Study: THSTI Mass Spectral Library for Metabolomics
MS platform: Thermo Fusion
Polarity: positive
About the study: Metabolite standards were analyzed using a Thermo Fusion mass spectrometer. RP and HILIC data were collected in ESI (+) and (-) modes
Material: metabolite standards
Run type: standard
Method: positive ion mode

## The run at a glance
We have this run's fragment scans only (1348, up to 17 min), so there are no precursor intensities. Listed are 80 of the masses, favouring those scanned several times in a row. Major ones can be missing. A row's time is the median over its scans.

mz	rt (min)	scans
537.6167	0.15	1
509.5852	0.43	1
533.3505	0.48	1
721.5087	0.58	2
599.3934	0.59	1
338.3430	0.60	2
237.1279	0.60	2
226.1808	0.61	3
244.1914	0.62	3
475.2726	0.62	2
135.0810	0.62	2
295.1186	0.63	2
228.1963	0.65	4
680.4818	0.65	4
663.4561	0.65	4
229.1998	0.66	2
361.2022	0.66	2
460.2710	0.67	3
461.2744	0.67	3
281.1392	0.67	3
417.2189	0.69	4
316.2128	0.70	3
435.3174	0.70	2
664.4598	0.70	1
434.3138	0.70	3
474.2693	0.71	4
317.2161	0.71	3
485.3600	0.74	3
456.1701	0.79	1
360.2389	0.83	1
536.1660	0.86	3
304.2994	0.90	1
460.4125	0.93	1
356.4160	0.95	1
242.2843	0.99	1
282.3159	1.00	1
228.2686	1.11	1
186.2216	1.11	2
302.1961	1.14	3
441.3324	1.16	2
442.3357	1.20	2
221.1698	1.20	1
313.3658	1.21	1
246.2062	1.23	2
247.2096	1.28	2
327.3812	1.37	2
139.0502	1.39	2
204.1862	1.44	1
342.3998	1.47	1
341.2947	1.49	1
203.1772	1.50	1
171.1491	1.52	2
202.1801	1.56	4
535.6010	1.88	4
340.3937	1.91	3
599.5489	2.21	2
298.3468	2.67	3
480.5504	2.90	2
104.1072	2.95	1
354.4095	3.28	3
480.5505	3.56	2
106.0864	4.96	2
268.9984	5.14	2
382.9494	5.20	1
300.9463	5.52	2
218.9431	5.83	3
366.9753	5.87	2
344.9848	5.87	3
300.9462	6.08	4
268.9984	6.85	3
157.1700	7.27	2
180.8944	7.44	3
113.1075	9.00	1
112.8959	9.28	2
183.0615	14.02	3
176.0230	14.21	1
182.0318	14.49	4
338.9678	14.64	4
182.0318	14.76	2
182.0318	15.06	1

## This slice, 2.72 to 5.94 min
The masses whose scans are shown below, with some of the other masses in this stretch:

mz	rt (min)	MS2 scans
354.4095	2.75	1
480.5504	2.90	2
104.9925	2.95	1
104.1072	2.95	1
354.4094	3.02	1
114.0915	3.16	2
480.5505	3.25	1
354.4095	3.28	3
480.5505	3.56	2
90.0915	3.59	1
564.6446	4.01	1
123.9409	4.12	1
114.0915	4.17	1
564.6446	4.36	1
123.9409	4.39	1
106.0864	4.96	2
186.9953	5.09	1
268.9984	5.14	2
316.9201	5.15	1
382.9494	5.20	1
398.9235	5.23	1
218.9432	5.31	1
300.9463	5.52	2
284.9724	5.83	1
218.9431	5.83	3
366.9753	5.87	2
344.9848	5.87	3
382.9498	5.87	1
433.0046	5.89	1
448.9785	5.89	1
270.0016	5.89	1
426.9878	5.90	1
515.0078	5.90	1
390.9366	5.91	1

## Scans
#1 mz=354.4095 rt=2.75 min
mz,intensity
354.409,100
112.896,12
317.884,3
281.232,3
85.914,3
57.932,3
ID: Ion formula probably C24H52N+.

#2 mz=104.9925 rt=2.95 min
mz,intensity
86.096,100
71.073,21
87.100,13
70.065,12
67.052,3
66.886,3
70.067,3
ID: No formula scored well. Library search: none.

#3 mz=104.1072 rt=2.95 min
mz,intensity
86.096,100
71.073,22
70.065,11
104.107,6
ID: Ion formula C5H14NO+; adduct and structure open. Estimated probability 1.00.
Peak formulas, by exact mass: m/z 70.065 C4H8N+ | m/z 86.096 C5H12N+ | m/z 104.107 C5H14NO+ (precursor)

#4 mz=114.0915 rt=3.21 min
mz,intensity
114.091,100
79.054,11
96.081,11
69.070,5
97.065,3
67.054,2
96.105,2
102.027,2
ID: Ion formula C6H12NO+; adduct and structure open. Estimated probability 1.00.
Peak formulas, by exact mass: m/z 67.054 C5H7+ | m/z 69.070 C5H9+ | m/z 79.054 C6H7+ | m/z 96.081 C6H10N+ | m/z 97.065 C6H9O+ | m/z 114.091 C6H12NO+ (precursor)

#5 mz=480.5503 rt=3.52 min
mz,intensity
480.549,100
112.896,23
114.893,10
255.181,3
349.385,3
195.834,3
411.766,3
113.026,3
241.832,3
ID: Reads as inorganic or metal-containing ion. Estimated probability 0.65.

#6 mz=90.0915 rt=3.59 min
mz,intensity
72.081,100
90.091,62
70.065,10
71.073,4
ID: Likely formula C4H11NO ([M+H]+, ion C4H12NO+). Estimated probability 0.99.
Structure candidates for C4H11NO [M+H]+, most likely first: Dimethylethanolamine, CN(C)CCO 0.41 | 2-(ethylamino)ethanol, CCNCCO 0.09 | N-methylpropan-1-amine oxide, CCC[NH+](C)[O-] 0.08 | something else 0.42
Peak formulas, by exact mass: m/z 72.081 C4H10N+ | m/z 90.091 C4H12NO+ (precursor)

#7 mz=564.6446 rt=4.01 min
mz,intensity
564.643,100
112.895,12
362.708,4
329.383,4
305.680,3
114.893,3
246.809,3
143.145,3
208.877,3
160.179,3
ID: Reads as inorganic or metal-containing ion. Estimated probability 0.65.

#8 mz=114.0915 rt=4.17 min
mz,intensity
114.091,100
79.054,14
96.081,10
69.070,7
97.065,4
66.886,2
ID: Ion formula C6H12NO+; adduct and structure open. Estimated probability 1.00.
Peak formulas, by exact mass: m/z 69.070 C5H9+ | m/z 79.054 C6H7+ | m/z 96.081 C6H10N+ | m/z 97.065 C6H9O+ | m/z 114.091 C6H12NO+ (precursor)

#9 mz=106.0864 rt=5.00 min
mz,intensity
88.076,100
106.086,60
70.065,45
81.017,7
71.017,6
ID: Likely formula C4H11NO2 ([M+H]+, ion C4H12NO2+). Estimated probability 0.97.
Structure candidates for C4H11NO2 [M+H]+, most likely first: Diethanolamine, OCCNCCO 0.41 | 1-(ethylamino)ethane-1,2-diol, CCNC(O)CO 0.04 | 1-(methylamino)propane-2,2-diol, CNCC(C)(O)O 0.04 | something else 0.51
Peak formulas, by exact mass: m/z 70.065 C4H8N+ | m/z 88.076 C4H10NO+ | m/z 106.086 C4H12NO2+ (precursor)

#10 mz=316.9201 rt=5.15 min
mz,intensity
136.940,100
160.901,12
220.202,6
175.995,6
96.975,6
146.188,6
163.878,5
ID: Reads as inorganic or metal-containing ion. Estimated probability 0.65.

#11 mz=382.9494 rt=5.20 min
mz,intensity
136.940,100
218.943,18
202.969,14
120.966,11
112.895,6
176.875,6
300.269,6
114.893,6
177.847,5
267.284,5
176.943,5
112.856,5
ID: Reads as inorganic or metal-containing ion. Estimated probability 0.80.

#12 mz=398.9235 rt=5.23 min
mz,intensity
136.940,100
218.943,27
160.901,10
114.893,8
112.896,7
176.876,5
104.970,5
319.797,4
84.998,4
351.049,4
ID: Reads as inorganic or metal-containing ion. Estimated probability 0.80.

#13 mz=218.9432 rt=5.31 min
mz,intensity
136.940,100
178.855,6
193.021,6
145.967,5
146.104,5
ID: Reads as inorganic or metal-containing ion. Estimated probability 0.65.

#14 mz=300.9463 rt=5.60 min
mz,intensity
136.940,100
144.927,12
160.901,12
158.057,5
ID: Probably not a sample metabolite as such: salt cluster ion, C6H9O6Na2K2+. This scan alone may not settle the call. Estimated probability 0.95.

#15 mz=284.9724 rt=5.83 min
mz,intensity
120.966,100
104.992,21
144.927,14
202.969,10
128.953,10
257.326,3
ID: Reads as inorganic or metal-containing ion. Estimated probability 0.80.

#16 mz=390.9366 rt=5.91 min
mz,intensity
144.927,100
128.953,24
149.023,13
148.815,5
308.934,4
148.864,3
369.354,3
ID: Reads as inorganic or metal-containing ion. Estimated probability 0.80.

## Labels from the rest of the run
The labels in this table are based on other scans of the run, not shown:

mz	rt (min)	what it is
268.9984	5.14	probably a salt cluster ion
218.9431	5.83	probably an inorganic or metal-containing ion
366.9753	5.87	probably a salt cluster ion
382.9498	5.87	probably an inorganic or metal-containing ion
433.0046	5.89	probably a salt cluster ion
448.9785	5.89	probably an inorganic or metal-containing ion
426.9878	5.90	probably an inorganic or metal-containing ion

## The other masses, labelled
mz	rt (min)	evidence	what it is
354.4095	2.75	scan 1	tentatively C24H52N+
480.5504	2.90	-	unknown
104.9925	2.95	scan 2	unknown
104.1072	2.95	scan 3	C5H14NO+
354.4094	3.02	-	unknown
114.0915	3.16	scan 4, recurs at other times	C6H12NO+ (perhaps background, or a peak's tail)
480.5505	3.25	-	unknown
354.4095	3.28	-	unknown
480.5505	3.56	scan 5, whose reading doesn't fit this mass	unknown
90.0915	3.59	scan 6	probably C4H11NO [M+H]+
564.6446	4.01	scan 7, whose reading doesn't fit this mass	unknown
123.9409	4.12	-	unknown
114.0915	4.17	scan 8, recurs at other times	C6H12NO+ (perhaps background, or a peak's tail)
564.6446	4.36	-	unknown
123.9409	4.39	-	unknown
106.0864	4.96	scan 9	probably C4H11NO2 [M+H]+
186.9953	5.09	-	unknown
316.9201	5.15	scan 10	probably an inorganic or metal-containing ion
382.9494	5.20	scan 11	probably an inorganic or metal-containing ion
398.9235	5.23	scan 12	probably an inorganic or metal-containing ion
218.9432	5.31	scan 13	probably an inorganic or metal-containing ion
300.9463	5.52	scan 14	probably a salt cluster ion
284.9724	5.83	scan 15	probably an inorganic or metal-containing ion
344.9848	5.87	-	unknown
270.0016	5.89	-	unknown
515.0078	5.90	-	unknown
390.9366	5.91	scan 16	probably an inorganic or metal-containing ion